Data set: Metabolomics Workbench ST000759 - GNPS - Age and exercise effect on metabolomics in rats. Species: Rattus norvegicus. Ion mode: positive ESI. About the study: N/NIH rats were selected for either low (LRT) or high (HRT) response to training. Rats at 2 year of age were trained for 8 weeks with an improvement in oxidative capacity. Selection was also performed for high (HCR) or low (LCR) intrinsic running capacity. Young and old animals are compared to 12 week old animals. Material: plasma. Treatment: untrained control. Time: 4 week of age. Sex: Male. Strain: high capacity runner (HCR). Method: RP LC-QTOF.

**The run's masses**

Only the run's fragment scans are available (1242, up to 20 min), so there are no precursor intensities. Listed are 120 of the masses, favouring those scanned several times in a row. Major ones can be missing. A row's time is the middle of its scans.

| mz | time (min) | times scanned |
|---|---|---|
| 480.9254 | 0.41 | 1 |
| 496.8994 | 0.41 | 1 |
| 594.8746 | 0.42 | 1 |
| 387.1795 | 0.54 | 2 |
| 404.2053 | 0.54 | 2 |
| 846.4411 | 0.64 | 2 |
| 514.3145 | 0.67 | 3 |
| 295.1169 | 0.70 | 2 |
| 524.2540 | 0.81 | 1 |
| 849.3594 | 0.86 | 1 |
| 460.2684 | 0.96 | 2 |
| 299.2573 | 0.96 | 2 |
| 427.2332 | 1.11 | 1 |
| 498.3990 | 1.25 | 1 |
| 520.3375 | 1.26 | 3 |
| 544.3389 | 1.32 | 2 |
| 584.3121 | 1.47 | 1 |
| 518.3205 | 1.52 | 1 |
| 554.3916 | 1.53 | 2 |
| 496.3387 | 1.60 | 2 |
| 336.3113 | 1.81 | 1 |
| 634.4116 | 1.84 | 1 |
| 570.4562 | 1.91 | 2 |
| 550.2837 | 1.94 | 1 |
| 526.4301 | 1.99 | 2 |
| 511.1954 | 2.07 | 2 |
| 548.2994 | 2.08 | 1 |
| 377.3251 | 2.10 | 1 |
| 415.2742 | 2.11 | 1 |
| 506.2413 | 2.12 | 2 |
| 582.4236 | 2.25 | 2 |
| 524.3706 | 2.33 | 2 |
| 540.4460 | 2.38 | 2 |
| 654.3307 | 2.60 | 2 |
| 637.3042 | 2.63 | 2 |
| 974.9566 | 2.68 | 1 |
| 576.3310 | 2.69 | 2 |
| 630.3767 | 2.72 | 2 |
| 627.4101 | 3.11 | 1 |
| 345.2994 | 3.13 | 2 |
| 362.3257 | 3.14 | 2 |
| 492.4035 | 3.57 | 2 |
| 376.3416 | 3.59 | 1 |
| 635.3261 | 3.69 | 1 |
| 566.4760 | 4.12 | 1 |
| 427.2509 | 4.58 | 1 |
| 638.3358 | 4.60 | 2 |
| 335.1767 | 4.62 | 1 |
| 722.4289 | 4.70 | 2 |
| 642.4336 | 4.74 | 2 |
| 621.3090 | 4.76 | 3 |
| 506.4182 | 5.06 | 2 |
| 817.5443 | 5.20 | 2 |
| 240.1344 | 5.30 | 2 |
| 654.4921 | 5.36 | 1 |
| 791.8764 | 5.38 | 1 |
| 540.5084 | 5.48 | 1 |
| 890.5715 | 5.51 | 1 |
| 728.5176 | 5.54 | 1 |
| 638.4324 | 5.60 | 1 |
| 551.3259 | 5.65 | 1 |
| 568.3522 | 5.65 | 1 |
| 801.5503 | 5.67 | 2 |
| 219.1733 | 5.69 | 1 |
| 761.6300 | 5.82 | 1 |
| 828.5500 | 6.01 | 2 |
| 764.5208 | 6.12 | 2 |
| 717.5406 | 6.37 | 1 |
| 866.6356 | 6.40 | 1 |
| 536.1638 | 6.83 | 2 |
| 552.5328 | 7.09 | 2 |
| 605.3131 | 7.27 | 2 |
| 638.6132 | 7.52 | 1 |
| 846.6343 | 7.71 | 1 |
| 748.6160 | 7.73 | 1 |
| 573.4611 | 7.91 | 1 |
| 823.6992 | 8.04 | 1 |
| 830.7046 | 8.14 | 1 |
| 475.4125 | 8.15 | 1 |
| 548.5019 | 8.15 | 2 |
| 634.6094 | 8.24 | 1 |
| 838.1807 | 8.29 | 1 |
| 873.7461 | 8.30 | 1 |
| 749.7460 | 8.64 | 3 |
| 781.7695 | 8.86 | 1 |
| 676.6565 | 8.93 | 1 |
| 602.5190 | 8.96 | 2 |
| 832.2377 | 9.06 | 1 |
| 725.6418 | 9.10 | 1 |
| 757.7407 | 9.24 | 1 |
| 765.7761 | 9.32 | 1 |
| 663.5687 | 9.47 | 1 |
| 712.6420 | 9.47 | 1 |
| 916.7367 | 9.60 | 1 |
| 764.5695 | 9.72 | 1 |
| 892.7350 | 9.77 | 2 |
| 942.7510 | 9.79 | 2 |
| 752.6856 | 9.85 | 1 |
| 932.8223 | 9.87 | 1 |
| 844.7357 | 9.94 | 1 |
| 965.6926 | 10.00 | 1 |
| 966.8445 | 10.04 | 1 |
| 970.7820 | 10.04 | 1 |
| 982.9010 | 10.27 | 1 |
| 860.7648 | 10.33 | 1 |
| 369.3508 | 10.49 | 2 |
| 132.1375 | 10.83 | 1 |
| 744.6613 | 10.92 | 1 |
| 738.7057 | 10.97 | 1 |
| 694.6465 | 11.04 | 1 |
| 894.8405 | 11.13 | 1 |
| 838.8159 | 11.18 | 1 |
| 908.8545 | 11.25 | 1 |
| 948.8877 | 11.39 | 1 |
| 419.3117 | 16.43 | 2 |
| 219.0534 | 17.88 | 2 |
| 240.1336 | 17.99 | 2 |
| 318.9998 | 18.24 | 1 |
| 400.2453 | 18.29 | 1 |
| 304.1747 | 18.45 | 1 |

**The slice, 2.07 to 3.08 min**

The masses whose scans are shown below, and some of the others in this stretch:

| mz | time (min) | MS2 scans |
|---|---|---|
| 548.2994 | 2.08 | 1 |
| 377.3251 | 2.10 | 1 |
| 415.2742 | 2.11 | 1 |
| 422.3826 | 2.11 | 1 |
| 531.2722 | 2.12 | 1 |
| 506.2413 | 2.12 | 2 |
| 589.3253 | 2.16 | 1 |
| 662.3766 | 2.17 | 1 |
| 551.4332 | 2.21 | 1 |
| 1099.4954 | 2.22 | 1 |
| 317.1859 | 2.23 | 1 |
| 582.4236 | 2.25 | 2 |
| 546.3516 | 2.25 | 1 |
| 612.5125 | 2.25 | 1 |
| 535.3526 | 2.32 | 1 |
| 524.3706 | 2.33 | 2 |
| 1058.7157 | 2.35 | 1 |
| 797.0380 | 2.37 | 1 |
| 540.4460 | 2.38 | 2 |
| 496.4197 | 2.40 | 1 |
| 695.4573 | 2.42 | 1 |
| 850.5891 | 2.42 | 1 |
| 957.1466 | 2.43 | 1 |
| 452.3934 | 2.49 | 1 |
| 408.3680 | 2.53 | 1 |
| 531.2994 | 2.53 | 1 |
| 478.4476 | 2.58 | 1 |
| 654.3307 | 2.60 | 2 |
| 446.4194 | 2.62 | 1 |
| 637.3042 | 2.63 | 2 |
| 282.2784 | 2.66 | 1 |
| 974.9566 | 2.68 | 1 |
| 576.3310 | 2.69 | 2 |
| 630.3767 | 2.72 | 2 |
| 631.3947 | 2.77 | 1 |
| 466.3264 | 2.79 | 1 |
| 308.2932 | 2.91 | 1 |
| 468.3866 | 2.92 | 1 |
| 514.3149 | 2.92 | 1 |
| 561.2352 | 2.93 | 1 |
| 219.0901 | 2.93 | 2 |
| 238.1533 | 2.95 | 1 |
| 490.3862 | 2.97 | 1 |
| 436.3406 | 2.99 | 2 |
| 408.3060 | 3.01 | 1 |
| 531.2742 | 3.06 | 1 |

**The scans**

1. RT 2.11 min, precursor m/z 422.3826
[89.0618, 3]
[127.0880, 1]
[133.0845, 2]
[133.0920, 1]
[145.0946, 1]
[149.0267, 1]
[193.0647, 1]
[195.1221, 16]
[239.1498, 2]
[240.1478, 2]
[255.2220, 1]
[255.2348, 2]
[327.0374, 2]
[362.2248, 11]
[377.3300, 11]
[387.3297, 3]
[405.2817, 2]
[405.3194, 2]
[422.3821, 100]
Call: Best ion formula, uncertain: C23H52NO5+. This spectrum alone may not be enough to confirm it.

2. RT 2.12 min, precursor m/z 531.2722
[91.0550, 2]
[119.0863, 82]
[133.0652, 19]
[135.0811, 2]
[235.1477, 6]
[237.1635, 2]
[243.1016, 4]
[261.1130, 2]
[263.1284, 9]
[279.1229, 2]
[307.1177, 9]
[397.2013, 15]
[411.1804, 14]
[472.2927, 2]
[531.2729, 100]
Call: Best ion formula, uncertain: C33H39O6+. This ion alone may not settle the call.

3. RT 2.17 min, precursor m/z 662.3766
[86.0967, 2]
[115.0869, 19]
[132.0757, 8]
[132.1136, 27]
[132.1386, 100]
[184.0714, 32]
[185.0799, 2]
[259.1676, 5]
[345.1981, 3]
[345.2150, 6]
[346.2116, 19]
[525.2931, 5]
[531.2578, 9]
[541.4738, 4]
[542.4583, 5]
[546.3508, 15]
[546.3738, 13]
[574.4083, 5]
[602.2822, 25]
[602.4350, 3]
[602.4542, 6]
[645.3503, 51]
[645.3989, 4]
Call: Formula candidates: C36H53N3NaO7+, score 0.15; C33H52N5O9+, score 0.10. Precursor loses NH3 to 645.3503. By mass alone: 132.1386 C7H18NO+, 132.1136 C5H14N3O+, 115.0869 C5H11N2O+.

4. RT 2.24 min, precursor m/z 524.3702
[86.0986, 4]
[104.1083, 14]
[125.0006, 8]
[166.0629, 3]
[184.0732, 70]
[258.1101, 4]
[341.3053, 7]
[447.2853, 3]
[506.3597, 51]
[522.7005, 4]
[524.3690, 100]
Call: Fragments are those of a lysophosphatidylcholine. Mass fits LPC 18:0, C26H54NO7P, as [M+H]+.

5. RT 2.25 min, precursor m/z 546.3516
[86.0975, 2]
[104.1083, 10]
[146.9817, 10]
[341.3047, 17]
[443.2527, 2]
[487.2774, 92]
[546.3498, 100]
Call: Appears at about the same time as scan 4, and the two masses fit one molecule, C26H54NO7P, as [M+H]+ there and [M+Na]+ here. LPC 18:0, C26H54NO7P, [M+Na]+ (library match).

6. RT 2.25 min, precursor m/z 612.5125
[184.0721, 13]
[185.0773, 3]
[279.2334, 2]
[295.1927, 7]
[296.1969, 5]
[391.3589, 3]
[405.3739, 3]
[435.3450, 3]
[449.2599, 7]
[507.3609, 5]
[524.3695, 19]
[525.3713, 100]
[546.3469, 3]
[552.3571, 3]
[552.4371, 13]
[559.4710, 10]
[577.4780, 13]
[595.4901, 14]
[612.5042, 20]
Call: Precursor loses NH3 to 595.4901, H2O + NH3 to 577.4780.

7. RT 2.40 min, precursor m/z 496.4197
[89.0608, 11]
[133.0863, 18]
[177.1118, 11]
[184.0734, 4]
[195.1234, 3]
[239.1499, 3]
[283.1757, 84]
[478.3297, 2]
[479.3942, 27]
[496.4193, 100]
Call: Ion C26H58NO7+, likely [M+NH4]+ of C26H54O7; structure open. Class: Organooxygen compounds.

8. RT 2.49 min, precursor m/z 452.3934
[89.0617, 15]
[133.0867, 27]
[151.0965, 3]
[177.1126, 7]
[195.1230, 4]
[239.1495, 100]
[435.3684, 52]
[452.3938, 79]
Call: Ion C24H54NO6+, likely [M+NH4]+ of C24H50O6; structure open. Class: Organooxygen compounds.
Chance of each structure for C24H50O6 [M+NH4]+: 43% CCCCCCCCCCCCCCOCCOCCOCCOCCOCCO; 5% CCCCCCCCCCCCC(C)OCCOCCOCCOCCOCCO (in silico); 52% something else

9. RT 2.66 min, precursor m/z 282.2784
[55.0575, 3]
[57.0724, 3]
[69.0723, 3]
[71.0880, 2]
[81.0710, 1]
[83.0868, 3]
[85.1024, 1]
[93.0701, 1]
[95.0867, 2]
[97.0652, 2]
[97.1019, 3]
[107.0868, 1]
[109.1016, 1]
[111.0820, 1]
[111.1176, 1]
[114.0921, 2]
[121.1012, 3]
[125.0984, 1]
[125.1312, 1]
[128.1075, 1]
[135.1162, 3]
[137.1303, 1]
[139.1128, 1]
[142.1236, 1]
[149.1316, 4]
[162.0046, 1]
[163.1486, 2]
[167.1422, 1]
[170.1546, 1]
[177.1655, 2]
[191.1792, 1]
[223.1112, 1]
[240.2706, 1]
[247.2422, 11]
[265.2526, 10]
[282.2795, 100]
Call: Ion C18H36NO+, likely [M+H]+ of C18H35NO; structure open. Class: Fatty Acyls.

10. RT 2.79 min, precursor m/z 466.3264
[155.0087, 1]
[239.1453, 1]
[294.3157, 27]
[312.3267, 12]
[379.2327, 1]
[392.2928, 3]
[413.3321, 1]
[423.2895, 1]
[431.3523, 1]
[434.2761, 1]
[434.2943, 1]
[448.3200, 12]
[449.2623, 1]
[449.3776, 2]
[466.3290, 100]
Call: Ion C23H49NO6P+, likely [M+H]+ of C23H48NO6P; structure open. Class: Glycerophospholipids.

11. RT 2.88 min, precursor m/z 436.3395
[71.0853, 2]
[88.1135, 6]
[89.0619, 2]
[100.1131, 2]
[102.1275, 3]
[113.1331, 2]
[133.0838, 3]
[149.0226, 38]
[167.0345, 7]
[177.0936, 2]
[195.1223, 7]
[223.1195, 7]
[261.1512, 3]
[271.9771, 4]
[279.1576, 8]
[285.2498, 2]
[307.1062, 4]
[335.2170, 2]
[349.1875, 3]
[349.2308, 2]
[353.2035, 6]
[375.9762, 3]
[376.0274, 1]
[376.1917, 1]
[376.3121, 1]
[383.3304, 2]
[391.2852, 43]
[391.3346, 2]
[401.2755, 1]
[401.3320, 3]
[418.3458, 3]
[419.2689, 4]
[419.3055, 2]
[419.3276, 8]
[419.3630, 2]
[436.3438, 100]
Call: Best ion formula, uncertain: C26H46NO4+. Class: Benzene and substituted derivatives.
Chance of each structure for C26H42O4 [M+NH4]+: 16% 2-octadecoxycarbonylbenzoic acid, CCCCCCCCCCCCCCCCCCOC(=O)c1ccccc1C(=O)O; 11% Dinonyl phthalate, CCCCCCCCCOC(=O)c1ccccc1C(=O)OCCCCCCCCC; 6% 2-(11-methylheptadecoxycarbonyl)benzoic acid, CCCCCCC(C)CCCCCCCCCCOC(=O)c1ccccc1C(=O)O; 5% Octyl decyl phthalate, CCCCCCCCCCOC(=O)c1ccccc1C(=O)OCCCCCCCC; 3% 1-O-heptyl 2-O-undecyl benzene-1,2-dicarboxylate, CCCCCCCCCCCOC(=O)c1ccccc1C(=O)OCCCCCCC; 59% something else

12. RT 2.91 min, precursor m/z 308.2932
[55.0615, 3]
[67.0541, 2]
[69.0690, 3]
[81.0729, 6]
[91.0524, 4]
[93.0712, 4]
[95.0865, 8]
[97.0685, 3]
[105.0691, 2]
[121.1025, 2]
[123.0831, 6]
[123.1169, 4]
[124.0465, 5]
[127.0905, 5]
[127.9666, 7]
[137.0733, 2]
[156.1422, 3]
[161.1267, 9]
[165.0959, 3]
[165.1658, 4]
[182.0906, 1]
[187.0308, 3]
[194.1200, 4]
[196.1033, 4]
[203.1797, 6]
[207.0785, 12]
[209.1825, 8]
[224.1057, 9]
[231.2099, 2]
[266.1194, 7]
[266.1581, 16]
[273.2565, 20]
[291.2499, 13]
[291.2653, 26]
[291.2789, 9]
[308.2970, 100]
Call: Best ion formula, uncertain: C20H38NO+.

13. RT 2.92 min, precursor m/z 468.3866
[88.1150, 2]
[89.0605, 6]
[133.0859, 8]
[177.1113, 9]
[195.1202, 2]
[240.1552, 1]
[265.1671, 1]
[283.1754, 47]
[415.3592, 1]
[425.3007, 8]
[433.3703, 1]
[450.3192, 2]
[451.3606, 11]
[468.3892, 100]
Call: Best ion formula, uncertain: C24H54NO7+. This spectrum alone may not be enough to confirm it.

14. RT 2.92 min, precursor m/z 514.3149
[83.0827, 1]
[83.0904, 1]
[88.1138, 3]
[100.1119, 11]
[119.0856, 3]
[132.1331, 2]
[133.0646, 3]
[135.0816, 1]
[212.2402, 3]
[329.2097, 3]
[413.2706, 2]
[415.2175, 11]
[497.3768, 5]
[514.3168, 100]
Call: By mass alone: 135.0816 C9H11O+, 119.0856 C9H11+, 100.1119 C6H14N+.

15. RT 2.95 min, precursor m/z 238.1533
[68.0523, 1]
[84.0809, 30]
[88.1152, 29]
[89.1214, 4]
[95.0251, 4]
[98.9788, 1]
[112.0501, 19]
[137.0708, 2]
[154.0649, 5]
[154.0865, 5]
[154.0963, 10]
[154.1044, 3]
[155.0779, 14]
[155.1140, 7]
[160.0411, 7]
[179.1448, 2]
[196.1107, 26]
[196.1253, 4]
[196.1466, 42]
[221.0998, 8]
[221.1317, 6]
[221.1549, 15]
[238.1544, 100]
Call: By mass alone: 112.0501 C4H6N3O+, 84.0809 C5H10N+.

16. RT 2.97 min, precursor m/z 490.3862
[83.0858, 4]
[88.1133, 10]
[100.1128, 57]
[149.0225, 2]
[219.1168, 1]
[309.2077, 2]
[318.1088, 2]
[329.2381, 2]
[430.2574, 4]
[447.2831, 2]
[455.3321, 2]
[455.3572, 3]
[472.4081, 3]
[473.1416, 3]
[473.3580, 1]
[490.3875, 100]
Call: Ion C30H52NO4+, likely [M+H]+ of C30H51NO4; structure open. A better scan would help confirm this.

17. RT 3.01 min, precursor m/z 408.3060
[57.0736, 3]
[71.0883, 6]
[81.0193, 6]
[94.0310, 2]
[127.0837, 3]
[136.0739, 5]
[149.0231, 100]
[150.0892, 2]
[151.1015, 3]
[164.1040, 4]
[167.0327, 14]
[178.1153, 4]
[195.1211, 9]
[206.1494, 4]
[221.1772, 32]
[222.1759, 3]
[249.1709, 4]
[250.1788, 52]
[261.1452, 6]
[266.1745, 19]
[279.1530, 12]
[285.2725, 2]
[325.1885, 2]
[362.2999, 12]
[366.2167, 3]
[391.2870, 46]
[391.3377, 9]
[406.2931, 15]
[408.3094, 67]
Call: The ion is C24H42NO4+. Class: Benzene and substituted derivatives.

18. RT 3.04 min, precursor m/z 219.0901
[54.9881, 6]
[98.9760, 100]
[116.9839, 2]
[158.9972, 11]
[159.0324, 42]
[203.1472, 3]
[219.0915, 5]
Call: Reads as metal adduct ion.

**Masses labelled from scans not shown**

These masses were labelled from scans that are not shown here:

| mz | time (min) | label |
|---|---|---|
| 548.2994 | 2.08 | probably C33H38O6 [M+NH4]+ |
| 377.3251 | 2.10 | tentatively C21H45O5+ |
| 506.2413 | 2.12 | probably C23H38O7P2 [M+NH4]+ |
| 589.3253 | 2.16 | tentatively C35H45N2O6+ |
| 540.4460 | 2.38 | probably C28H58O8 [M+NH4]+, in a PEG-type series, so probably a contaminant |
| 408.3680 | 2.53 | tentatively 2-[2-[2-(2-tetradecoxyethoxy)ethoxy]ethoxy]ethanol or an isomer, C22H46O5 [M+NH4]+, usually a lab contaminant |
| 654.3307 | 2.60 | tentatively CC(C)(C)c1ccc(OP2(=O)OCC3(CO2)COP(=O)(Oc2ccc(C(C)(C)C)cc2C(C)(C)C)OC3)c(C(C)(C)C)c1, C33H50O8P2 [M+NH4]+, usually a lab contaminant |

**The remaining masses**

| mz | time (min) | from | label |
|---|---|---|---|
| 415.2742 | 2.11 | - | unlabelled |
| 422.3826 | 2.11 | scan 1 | tentatively C23H52NO5+ |
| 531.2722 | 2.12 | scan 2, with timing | probably [M+H]+ of the molecule that gives 548.2994 (C33H38O6) |
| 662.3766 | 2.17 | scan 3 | unlabelled |
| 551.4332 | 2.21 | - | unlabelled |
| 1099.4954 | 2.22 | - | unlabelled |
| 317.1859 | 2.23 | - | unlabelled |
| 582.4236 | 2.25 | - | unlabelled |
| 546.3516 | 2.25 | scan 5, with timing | probably [M+Na]+ of the molecule that gives 524.3706 (LPC 18:0) |
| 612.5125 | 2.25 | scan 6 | unlabelled |
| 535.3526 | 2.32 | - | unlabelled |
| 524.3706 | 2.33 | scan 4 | LPC 18:0, C26H54NO7P [M+H]+ |
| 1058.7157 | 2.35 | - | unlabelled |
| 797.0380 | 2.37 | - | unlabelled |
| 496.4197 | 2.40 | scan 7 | probably C26H54O7 [M+NH4]+, in a PEG-type series, so probably a contaminant |
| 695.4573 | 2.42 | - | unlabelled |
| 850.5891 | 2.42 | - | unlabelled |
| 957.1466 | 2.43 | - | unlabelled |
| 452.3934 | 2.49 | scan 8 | probably C24H50O6 [M+NH4]+, in a PEG-type series, so probably a contaminant |
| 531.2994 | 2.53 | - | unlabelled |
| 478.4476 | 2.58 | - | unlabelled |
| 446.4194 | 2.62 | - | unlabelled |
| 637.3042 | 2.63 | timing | probably [M+H]+ of the molecule that gives 654.3307 (C33H50O8P2), usually a lab contaminant |
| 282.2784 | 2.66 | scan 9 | probably C18H35NO [M+H]+ |
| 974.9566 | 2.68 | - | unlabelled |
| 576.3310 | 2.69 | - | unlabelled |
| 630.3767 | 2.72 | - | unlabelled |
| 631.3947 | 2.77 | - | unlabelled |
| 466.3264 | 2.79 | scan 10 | probably C23H48NO6P [M+H]+ |
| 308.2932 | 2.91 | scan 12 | tentatively C20H38NO+ |
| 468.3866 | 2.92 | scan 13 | tentatively C24H54NO7+ |
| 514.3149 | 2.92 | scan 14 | unlabelled |
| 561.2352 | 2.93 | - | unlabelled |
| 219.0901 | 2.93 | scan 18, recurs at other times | probably a metal adduct ion (perhaps background, or a peak's tail) |
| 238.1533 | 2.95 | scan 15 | unlabelled |
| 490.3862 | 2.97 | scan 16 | probably C30H51NO4 [M+H]+ |
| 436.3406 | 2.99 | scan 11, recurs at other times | tentatively C26H46NO4+ (perhaps background, or a peak's tail) |
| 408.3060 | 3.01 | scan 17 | C24H42NO4+ |
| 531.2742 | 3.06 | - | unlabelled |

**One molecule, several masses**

- At 2.08 min, 2 masses probably come from one molecule, C33H38O6: 548.2994 [M+NH4]+ and 531.2722 [M+H]+.
- At 2.33 min, 2 masses probably come from one molecule, LPC 18:0 (C26H54NO7P): 524.3706 [M+H]+ and 546.3516 [M+Na]+.
- At 2.60 min, 2 masses probably come from one molecule, tentatively CC(C)(C)c1ccc(OP2(=O)OCC3(CO2)COP(=O)(Oc2ccc(C(C)(C)C)cc2C(C)(C)C)OC3)c(C(C)(C)C)c1 (C33H50O8P2), usually a lab contaminant: 654.3307 [M+NH4]+ and 637.3042 [M+H]+.